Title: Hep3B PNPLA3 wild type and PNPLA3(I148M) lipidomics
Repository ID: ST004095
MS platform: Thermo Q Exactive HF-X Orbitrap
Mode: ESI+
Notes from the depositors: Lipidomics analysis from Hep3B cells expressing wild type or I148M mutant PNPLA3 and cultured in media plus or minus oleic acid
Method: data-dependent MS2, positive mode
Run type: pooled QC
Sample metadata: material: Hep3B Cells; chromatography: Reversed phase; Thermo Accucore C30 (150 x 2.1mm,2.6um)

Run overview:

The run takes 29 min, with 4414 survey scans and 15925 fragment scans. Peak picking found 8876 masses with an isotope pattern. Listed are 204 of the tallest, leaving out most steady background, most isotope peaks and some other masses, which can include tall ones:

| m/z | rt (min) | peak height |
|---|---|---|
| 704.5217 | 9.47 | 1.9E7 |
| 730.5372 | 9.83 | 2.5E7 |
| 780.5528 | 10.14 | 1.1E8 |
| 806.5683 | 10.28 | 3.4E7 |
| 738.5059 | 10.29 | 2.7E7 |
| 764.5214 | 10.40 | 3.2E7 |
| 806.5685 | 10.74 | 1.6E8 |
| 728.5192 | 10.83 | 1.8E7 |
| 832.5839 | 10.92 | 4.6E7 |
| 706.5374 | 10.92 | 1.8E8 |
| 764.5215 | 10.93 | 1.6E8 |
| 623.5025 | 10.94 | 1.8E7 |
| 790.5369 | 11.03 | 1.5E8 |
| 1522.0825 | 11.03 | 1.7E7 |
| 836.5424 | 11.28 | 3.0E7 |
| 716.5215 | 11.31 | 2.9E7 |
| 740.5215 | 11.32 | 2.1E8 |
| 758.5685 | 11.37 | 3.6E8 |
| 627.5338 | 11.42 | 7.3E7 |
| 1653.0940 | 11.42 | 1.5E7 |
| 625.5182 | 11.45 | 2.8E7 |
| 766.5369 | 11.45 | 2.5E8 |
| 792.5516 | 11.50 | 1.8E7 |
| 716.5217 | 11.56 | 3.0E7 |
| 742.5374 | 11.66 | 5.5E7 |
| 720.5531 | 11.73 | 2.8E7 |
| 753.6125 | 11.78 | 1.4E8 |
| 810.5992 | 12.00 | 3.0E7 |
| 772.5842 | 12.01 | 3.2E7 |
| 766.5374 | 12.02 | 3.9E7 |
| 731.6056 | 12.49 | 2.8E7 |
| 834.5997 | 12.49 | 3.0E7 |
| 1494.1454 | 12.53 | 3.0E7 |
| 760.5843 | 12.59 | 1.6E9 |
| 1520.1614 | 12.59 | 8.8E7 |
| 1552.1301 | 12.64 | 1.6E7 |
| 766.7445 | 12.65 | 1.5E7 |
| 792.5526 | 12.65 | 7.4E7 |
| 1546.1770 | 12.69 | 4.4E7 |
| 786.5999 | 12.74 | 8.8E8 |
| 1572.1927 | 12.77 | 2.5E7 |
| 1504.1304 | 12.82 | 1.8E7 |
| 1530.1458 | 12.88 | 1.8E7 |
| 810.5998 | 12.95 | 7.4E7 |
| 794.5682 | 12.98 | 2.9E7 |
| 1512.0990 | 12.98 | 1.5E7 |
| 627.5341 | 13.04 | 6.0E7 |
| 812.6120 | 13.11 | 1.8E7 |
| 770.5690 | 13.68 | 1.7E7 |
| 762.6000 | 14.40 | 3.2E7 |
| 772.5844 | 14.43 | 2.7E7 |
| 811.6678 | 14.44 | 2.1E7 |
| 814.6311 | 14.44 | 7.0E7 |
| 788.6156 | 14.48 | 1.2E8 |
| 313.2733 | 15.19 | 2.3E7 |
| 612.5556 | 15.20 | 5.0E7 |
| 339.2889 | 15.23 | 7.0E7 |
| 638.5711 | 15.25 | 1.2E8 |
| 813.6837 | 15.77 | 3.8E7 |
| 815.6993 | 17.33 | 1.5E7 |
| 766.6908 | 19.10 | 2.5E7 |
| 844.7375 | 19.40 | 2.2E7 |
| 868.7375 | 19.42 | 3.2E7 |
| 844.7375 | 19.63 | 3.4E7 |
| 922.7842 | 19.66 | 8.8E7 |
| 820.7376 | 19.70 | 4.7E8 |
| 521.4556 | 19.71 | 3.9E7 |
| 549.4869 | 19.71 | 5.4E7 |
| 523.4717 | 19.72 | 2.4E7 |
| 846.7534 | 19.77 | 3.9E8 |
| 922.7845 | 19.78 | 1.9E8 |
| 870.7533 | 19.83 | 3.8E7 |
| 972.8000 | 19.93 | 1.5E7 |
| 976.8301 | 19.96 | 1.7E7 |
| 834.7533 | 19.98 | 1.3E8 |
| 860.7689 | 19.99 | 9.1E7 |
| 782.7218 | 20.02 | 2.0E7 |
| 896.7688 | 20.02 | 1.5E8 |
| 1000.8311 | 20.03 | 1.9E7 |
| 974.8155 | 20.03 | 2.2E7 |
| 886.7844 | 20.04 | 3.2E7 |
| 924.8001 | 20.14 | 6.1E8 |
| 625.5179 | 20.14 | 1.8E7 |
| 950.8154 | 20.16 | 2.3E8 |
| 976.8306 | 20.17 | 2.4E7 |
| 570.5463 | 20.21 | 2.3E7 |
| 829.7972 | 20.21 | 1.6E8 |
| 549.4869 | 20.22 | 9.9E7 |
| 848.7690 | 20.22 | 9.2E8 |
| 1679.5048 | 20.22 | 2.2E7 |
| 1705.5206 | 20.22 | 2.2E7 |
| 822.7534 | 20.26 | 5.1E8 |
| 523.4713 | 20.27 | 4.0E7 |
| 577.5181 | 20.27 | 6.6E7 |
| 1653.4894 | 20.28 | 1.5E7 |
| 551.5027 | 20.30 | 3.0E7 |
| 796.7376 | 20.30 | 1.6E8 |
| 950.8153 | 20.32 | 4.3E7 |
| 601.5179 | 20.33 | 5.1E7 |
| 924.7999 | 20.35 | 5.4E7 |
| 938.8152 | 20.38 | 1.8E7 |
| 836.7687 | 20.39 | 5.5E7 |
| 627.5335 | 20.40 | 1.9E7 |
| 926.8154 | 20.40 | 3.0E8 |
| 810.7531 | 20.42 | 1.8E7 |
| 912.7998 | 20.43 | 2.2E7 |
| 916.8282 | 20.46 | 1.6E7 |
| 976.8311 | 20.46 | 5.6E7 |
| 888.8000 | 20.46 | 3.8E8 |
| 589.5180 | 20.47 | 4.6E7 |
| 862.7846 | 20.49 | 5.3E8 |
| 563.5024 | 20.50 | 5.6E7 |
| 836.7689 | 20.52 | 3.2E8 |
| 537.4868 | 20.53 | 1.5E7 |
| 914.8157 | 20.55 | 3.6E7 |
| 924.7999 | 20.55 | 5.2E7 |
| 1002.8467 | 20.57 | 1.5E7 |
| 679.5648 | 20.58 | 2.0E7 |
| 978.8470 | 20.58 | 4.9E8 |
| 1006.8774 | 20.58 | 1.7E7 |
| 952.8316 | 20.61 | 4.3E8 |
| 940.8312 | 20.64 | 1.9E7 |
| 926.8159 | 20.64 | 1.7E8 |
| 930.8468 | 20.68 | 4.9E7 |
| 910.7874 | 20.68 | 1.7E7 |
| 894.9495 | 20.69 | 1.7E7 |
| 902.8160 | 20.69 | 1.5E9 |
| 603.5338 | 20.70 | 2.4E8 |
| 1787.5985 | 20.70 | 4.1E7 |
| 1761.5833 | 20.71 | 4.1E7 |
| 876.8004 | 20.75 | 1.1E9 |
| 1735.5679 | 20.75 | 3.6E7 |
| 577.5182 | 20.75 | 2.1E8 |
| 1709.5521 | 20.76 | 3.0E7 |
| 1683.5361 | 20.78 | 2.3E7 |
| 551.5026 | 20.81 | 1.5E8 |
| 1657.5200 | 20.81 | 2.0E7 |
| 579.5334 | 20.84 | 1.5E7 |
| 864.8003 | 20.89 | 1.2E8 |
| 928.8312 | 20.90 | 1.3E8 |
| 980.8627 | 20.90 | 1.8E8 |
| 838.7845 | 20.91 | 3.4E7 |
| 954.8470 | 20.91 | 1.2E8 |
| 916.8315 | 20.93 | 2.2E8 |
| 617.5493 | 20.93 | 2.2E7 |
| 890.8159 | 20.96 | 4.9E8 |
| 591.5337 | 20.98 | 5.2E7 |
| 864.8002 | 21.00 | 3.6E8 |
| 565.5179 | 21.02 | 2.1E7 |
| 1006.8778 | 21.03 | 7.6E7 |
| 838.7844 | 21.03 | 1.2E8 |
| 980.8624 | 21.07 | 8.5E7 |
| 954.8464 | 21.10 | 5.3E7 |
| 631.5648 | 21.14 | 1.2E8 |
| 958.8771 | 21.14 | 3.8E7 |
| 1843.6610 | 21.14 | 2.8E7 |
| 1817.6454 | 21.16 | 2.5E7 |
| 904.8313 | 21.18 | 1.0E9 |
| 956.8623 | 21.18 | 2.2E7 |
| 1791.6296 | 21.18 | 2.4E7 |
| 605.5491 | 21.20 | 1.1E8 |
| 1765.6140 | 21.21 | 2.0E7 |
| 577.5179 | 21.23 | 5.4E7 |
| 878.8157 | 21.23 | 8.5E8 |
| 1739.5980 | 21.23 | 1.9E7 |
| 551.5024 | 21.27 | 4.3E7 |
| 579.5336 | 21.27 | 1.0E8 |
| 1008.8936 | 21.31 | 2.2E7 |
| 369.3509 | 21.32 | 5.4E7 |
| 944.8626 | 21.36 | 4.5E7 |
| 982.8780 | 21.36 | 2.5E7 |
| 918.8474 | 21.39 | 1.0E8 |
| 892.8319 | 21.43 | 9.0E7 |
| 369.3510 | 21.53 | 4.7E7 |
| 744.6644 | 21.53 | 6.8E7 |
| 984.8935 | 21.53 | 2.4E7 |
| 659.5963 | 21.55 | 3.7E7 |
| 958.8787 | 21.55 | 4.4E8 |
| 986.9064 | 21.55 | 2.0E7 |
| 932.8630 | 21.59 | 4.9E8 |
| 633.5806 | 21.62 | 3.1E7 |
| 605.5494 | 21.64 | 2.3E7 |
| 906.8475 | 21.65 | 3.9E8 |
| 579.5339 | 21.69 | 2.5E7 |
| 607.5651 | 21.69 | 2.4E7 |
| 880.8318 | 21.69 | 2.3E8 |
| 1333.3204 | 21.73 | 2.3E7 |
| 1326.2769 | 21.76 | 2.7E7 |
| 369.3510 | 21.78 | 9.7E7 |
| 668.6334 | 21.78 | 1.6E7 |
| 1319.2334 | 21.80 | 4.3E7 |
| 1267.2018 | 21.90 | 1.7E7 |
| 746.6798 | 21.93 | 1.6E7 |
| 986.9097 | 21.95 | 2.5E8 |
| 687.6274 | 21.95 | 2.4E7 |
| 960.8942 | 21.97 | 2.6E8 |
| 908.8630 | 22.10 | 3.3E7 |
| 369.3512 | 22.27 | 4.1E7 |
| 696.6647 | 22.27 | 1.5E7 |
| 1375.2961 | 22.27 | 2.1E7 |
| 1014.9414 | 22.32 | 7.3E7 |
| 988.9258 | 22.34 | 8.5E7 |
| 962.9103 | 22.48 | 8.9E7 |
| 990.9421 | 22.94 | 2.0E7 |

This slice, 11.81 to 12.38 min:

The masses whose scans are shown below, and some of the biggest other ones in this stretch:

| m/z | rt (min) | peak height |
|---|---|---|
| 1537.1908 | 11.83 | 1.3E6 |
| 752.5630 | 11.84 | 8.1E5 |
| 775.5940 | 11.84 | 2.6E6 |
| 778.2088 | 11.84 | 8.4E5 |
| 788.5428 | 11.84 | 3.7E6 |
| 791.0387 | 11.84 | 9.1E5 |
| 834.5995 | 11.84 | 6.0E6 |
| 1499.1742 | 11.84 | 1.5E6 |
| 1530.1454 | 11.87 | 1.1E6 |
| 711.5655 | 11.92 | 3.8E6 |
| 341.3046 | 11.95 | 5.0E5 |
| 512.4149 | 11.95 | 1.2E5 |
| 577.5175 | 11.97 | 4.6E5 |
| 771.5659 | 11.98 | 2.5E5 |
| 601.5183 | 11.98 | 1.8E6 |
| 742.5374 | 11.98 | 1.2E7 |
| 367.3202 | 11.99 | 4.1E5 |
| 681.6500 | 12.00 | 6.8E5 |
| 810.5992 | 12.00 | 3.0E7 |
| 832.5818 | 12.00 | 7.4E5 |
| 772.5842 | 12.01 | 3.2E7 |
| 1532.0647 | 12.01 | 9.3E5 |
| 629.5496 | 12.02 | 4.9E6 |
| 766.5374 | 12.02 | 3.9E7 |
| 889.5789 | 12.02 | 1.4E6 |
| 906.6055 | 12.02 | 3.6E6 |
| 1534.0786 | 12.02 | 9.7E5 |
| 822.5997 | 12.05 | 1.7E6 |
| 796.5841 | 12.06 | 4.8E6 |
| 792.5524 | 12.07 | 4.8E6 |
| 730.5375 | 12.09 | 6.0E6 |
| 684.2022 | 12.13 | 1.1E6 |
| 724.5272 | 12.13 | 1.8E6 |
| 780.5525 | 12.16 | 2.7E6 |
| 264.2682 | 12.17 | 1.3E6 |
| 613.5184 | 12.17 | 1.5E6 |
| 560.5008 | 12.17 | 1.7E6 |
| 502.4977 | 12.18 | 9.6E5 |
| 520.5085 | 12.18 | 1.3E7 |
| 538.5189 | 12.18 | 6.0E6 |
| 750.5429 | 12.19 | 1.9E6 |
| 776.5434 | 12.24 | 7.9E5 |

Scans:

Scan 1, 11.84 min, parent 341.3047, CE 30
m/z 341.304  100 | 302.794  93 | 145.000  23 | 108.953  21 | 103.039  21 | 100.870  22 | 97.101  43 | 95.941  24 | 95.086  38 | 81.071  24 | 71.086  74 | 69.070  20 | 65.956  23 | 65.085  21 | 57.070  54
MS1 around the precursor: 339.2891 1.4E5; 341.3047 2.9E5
Tentative composition C21H41O3+. Possibly formed in the source.
Fragment ions:
- m/z 341.304 precursor
- m/z 103.039 C4H7O3+
- m/z 97.101 C7H13+
- m/z 95.086 C7H11+
- m/z 81.071 C6H9+
- m/z 71.086 C5H11+
- m/z 69.070 C5H9+
- m/z 57.070 C4H9+

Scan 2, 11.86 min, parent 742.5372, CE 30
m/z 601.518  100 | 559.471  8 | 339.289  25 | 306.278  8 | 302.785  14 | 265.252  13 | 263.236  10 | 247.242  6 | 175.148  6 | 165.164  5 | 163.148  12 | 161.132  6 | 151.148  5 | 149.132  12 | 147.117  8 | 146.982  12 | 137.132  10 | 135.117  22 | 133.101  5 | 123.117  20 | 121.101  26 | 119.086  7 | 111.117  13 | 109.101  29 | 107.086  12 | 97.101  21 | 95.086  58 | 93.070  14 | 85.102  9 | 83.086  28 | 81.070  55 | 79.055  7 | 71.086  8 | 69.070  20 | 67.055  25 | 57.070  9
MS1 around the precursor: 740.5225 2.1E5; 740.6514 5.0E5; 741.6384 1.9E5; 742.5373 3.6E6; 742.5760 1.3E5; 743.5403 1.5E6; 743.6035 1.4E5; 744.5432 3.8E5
Tentative composition C39H78NNaO8P+. This ion alone may not settle the call.
Fragment ions:
- m/z 601.518 C37H70NaO4+
- m/z 559.471 C34H64NaO4+
- m/z 339.289 C19H40NaO3+
- m/z 306.278 C18H37NNaO+
- m/z 265.252 C18H33O+
- m/z 247.242 C18H31+
- m/z 175.148 C13H19+
- m/z 165.164 C12H21+
- m/z 163.148 C12H19+
- m/z 161.132 C12H17+
- m/z 151.148 C11H19+
- m/z 149.132 C11H17+
- m/z 147.117 C11H15+
- m/z 146.982 C2H5NaO4P+
- m/z 137.132 C10H17+
- m/z 135.117 C10H15+
- m/z 133.101 C10H13+
- m/z 123.117 C9H15+
- m/z 121.101 C9H13+
- m/z 119.086 C9H11+
- m/z 111.117 C8H15+
- m/z 109.101 C8H13+
- m/z 107.086 C8H11+
- m/z 97.101 C7H13+
- m/z 95.086 C7H11+
- m/z 93.070 C7H9+
- m/z 85.102 C6H13+
- m/z 83.086 C6H11+
- m/z 81.070 C6H9+
- m/z 79.055 C6H7+
- m/z 71.086 C5H11+
- m/z 69.070 C5H9+
- m/z 67.055 C5H7+
- m/z 57.070 C4H9+

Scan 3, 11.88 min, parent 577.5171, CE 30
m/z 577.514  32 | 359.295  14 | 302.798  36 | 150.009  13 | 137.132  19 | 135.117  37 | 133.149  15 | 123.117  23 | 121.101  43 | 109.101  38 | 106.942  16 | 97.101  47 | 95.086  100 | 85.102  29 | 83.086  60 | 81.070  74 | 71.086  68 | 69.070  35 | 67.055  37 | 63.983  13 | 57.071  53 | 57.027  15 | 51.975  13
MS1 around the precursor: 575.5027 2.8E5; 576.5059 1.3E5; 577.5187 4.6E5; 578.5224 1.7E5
Ion formula C37H69O4+; adduct and structure open. Likely class: Glycerolipids.
Fragment ions:
- m/z 577.514 precursor
- m/z 137.132 C10H17+
- m/z 135.117 C10H15+
- m/z 123.117 C9H15+
- m/z 121.101 C9H13+
- m/z 109.101 C8H13+
- m/z 97.101 C7H13+
- m/z 95.086 C7H11+
- m/z 85.102 C6H13+
- m/z 83.086 C6H11+
- m/z 81.070 C6H9+
- m/z 71.086 C5H11+
- m/z 69.070 C5H9+
- m/z 67.055 C5H7+
- m/z 57.071 C4H9+

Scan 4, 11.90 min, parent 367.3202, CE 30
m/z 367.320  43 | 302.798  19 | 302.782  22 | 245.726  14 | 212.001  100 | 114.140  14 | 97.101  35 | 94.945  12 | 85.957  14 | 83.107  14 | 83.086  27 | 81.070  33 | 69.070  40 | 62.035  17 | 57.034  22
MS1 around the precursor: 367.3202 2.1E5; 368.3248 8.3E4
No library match. No formula scored well.

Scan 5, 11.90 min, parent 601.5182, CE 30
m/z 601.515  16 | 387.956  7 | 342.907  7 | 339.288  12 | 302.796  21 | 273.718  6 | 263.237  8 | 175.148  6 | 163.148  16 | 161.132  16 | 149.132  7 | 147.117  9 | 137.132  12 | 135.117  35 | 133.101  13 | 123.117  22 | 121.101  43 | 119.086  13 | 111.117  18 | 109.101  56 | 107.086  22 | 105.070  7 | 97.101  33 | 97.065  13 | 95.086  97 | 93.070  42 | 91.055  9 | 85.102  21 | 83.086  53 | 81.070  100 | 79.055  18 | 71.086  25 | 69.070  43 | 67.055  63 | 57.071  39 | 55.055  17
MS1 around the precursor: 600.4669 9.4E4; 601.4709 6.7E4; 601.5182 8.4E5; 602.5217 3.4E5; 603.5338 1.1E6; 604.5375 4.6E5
Ion formula C39H69O4+; adduct and structure open. Likely class: Glycerolipids.
Fragment ions:
- m/z 601.515 precursor
- m/z 263.237 C18H31O+
- m/z 175.148 C13H19+
- m/z 163.148 C12H19+
- m/z 161.132 C12H17+
- m/z 147.117 C11H15+
- m/z 137.132 C10H17+
- m/z 135.117 C10H15+
- m/z 133.101 C10H13+
- m/z 123.117 C9H15+
- m/z 121.101 C9H13+
- m/z 119.086 C9H11+
- m/z 111.117 C8H15+
- m/z 109.101 C8H13+
- m/z 107.086 C8H11+
- m/z 105.070 C8H9+
- m/z 97.101 C7H13+
- m/z 97.065 C6H9O+
- m/z 95.086 C7H11+
- m/z 93.070 C7H9+
- m/z 91.055 C7H7+
- m/z 85.102 C6H13+
- m/z 83.086 C6H11+
- m/z 81.070 C6H9+
- m/z 79.055 C6H7+
- m/z 71.086 C5H11+
- m/z 69.070 C5H9+
- m/z 67.055 C5H7+
- m/z 57.071 C4H9+
- m/z 55.055 C4H7+

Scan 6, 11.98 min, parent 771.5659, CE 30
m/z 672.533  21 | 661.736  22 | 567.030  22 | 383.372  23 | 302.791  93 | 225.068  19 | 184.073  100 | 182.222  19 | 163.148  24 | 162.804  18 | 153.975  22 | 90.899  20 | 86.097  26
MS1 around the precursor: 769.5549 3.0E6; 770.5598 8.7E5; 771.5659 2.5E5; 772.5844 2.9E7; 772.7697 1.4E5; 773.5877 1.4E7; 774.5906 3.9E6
Tentative composition C42H80N2O8P+. This ion alone may not settle the call.

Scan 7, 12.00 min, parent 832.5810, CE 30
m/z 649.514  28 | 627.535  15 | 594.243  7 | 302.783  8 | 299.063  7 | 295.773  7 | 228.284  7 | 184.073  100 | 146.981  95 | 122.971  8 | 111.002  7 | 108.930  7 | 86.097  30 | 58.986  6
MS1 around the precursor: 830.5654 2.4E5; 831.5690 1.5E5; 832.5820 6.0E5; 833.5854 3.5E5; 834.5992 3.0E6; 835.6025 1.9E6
Ion formula C46H84NNaO8P+; adduct and structure open. Likely class: Glycerophospholipids. This ion alone may not settle the call.
Fragment ions:
- m/z 146.981 C2H5NaO4P+
- m/z 86.097 C5H12N+

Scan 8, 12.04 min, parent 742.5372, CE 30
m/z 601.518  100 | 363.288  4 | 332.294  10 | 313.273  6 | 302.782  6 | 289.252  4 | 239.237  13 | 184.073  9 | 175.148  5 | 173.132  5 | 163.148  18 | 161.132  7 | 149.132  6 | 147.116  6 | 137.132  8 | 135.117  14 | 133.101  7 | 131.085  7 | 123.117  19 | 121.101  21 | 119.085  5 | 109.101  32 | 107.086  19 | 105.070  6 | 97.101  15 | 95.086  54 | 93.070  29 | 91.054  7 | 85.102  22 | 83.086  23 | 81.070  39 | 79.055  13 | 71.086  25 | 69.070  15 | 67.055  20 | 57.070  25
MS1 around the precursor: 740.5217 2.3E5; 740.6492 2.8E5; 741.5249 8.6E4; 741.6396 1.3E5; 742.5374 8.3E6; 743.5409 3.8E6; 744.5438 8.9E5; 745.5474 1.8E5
Ion formula C41H77NO8P+; adduct and structure open. Likely class: Glycerophospholipids.
Fragment ions:
- m/z 239.237 C16H31O+
- m/z 184.073 C5H15NO4P+
- m/z 175.148 C13H19+
- m/z 173.132 C13H17+
- m/z 163.148 C12H19+
- m/z 161.132 C12H17+
- m/z 149.132 C11H17+
- m/z 147.116 C11H15+
- m/z 137.132 C10H17+
- m/z 135.117 C10H15+
- m/z 133.101 C10H13+
- m/z 131.085 C10H11+
- m/z 123.117 C9H15+
- m/z 121.101 C9H13+
- m/z 119.085 C9H11+
- m/z 109.101 C8H13+
- m/z 107.086 C8H11+
- m/z 105.070 C8H9+
- m/z 97.101 C7H13+
- m/z 95.086 C7H11+
- m/z 93.070 C7H9+
- m/z 91.054 C7H7+
- m/z 85.102 C6H13+
- m/z 83.086 C6H11+
- m/z 81.070 C6H9+
- m/z 79.055 C6H7+
- m/z 71.086 C5H11+
- m/z 69.070 C5H9+
- m/z 67.055 C5H7+
- m/z 57.070 C4H9+

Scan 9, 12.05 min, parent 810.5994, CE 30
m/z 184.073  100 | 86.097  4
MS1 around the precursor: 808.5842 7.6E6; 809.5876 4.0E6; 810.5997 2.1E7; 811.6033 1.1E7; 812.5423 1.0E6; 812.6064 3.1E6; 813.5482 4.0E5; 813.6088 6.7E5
C46H85NO8P+; most likely C46H84NO8P as [M+H]+. No structure assigned. Likely class: Glycerophospholipids.
Fragment ions:
- m/z 184.073 C5H15NO4P+
- m/z 86.097 C5H12N+

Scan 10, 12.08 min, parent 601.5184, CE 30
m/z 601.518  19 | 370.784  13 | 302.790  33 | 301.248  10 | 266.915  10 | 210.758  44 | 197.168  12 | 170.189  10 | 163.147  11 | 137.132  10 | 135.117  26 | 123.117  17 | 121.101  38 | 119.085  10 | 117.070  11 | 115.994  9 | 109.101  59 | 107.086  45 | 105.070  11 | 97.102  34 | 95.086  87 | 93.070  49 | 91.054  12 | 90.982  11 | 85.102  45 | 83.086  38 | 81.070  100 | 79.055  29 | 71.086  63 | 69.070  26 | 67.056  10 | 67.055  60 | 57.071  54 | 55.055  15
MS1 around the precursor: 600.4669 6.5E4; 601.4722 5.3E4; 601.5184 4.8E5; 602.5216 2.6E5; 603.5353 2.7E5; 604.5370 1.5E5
C39H69O4+; most likely C39H70O5 as [M+H-H2O]+. No structure assigned. Likely class: Glycerolipids.
Fragment ions:
- m/z 601.518 precursor
- m/z 137.132 C10H17+
- m/z 135.117 C10H15+
- m/z 123.117 C9H15+
- m/z 121.101 C9H13+
- m/z 119.085 C9H11+
- m/z 117.070 C9H9+
- m/z 109.101 C8H13+
- m/z 107.086 C8H11+
- m/z 105.070 C8H9+
- m/z 97.102 C7H13+
- m/z 95.086 C7H11+
- m/z 93.070 C7H9+
- m/z 91.054 C7H7+
- m/z 85.102 C6H13+
- m/z 83.086 C6H11+
- m/z 81.070 C6H9+
- m/z 79.055 C6H7+
- m/z 71.086 C5H11+
- m/z 69.070 C5H9+
- m/z 67.055 C5H7+
- m/z 57.071 C4H9+
- m/z 55.055 C4H7+

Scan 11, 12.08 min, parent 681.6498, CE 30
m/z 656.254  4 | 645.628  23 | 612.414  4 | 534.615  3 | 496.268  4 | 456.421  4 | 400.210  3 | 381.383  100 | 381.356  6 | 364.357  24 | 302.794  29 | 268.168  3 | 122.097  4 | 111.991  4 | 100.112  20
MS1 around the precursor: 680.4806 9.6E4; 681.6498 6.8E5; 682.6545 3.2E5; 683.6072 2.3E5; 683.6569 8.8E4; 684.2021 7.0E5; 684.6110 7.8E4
Ion formula C42H85N2O4+; adduct and structure open.

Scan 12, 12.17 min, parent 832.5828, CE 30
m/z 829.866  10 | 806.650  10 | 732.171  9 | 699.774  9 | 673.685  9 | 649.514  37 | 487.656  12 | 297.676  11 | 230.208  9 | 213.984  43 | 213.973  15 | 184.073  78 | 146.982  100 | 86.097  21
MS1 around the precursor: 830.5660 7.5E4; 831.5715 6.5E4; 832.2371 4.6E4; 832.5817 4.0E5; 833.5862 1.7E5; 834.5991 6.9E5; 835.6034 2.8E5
Appears at about the same time as scan 9, and together they fit one molecule, C46H84NO8P, as [M+H]+ there and [M+Na]+ here. Probably PC 38:4, C46H84NO8P, as [M+Na]+. This ion alone may not settle the call.
Fragment ions:
- m/z 213.973 CH6NNaO8P+
- m/z 146.982 C2H5NaO4P+
- m/z 86.097 C5H12N+

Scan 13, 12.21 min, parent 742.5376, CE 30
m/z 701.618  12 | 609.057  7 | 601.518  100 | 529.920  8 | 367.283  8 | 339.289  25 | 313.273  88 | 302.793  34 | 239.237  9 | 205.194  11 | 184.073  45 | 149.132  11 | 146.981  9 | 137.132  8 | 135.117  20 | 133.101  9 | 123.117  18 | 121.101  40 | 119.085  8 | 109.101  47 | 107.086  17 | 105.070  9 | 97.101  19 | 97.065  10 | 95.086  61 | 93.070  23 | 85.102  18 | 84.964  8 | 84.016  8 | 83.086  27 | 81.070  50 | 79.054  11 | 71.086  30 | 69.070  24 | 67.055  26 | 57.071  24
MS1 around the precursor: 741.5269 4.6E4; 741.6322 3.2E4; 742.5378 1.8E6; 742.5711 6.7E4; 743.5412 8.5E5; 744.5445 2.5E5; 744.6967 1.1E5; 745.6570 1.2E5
Ion formula C41H77NO8P+; adduct and structure open. Likely class: Glycerophospholipids.
Fragment ions:
- m/z 239.237 C16H31O+
- m/z 184.073 C5H15NO4P+
- m/z 149.132 C11H17+
- m/z 137.132 C10H17+
- m/z 135.117 C10H15+
- m/z 133.101 C10H13+
- m/z 123.117 C9H15+
- m/z 121.101 C9H13+
- m/z 119.085 C9H11+
- m/z 109.101 C8H13+
- m/z 107.086 C8H11+
- m/z 105.070 C8H9+
- m/z 97.101 C7H13+
- m/z 97.065 C6H9O+
- m/z 95.086 C7H11+
- m/z 93.070 C7H9+
- m/z 85.102 C6H13+
- m/z 83.086 C6H11+
- m/z 81.070 C6H9+
- m/z 79.054 C6H7+
- m/z 71.086 C5H11+
- m/z 69.070 C5H9+
- m/z 67.055 C5H7+
- m/z 57.071 C4H9+

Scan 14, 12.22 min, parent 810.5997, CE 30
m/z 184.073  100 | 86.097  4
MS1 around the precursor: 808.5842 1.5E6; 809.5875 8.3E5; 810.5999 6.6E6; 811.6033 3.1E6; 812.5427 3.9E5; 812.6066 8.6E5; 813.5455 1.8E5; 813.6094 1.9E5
Comes out with scan 12, and the two masses fit one molecule, C46H84NO8P, as [M+Na]+ there and [M+H]+ here. Level 3: PC 38:4 | C46H84NO8P | [M+H]+.
Fragment ions:
- m/z 184.073 C5H15NO4P+
- m/z 86.097 C5H12N+

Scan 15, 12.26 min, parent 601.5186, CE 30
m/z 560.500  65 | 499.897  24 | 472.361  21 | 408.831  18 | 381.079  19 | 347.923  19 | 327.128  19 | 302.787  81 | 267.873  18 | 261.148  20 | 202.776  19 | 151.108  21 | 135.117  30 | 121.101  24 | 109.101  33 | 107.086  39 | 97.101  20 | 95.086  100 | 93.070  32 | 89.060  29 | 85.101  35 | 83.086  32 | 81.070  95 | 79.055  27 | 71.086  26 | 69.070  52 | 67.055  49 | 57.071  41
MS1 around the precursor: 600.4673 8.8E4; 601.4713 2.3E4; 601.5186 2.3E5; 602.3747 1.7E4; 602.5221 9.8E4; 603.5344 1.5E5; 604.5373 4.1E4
Tentative composition C39H69O4+.
Fragment ions:
- m/z 135.117 C10H15+
- m/z 121.101 C9H13+
- m/z 109.101 C8H13+
- m/z 107.086 C8H11+
- m/z 97.101 C7H13+
- m/z 95.086 C7H11+
- m/z 93.070 C7H9+
- m/z 85.101 C6H13+
- m/z 83.086 C6H11+
- m/z 81.070 C6H9+
- m/z 79.055 C6H7+
- m/z 71.086 C5H11+
- m/z 69.070 C5H9+
- m/z 67.055 C5H7+
- m/z 57.071 C4H9+

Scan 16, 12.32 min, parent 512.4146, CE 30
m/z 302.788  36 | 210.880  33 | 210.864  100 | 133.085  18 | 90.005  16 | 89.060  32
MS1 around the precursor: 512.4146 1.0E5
Tentative composition C26H58NO8+. Some main peaks are unassigned, so the spectrum may be mixed.

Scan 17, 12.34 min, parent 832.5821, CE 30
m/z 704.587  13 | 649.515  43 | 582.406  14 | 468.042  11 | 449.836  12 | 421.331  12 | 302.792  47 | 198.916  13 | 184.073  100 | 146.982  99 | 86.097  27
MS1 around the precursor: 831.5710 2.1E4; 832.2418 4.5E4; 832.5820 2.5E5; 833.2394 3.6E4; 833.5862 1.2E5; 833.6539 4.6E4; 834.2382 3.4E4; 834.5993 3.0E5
This mass peaks at the same time as that of scan 9, and the two masses fit one molecule, C46H84NO8P, as [M+H]+ there and [M+Na]+ here. So this ion is probably C46H84NNaO8P+.
Fragment ions:
- m/z 582.406 C34H58NNaO3P+
- m/z 421.331 C26H45O4+
- m/z 146.982 C2H5NaO4P+
- m/z 86.097 C5H12N+

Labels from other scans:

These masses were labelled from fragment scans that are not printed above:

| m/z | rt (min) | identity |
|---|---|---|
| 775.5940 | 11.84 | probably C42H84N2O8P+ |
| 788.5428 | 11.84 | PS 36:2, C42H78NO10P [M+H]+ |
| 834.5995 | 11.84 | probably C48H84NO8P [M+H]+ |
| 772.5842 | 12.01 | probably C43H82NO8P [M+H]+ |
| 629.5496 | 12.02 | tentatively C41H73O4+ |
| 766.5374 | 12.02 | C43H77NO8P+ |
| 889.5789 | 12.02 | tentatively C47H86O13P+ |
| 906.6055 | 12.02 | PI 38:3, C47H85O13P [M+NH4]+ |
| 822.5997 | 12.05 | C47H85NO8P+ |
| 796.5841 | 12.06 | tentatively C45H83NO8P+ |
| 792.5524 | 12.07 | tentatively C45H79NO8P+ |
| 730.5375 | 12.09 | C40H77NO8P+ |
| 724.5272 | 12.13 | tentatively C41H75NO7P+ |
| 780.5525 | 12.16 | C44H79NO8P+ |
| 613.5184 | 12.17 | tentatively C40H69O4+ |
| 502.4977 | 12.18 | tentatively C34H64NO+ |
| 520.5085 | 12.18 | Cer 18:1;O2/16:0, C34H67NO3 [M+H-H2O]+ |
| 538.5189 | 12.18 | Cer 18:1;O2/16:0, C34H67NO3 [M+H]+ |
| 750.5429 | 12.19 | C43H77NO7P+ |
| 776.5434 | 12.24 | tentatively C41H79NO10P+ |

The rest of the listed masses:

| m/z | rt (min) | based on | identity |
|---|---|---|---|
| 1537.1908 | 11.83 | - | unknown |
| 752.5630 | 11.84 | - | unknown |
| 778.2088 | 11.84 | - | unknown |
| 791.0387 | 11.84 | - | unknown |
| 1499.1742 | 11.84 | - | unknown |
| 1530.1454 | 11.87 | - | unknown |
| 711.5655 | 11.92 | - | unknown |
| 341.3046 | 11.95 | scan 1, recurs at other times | tentatively C21H41O3+ (perhaps background, or a peak's tail) |
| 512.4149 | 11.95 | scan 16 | tentatively C26H58NO8+ (the spectrum may be mixed) |
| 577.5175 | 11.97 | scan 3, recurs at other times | C37H69O4+ (perhaps background, or a peak's tail) |
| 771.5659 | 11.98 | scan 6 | tentatively C42H80N2O8P+ |
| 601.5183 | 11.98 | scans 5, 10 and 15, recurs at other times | probably C39H70O5 [M+H-H2O]+ (perhaps background, or a peak's tail) |
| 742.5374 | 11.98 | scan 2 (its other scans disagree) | tentatively C39H78NNaO8P+ |
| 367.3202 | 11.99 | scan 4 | unknown |
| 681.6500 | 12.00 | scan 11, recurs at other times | probably C42H85N2O4+ (perhaps background, or a peak's tail) |
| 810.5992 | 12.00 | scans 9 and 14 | PC 38:4, C46H84NO8P [M+H]+ |
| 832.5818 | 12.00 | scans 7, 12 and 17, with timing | probably [M+Na]+ of the molecule that gives 810.5992 (PC 38:4) |
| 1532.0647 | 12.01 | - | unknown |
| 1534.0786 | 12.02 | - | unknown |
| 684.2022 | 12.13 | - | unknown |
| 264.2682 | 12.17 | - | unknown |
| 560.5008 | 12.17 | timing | probably [M+Na]+ of the molecule that gives 538.5189 (Cer 18:1;O2/16:0) |

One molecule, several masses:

- At 12.00 min, 2 masses probably come from one molecule, PC 38:4 (C46H84NO8P): 810.5992 [M+H]+ and 832.5818 [M+Na]+.
- At 12.18 min, 2 masses probably come from one molecule, Cer 18:1;O2/16:0 (C34H67NO3): 538.5189 [M+H]+ and 560.5008 [M+Na]+.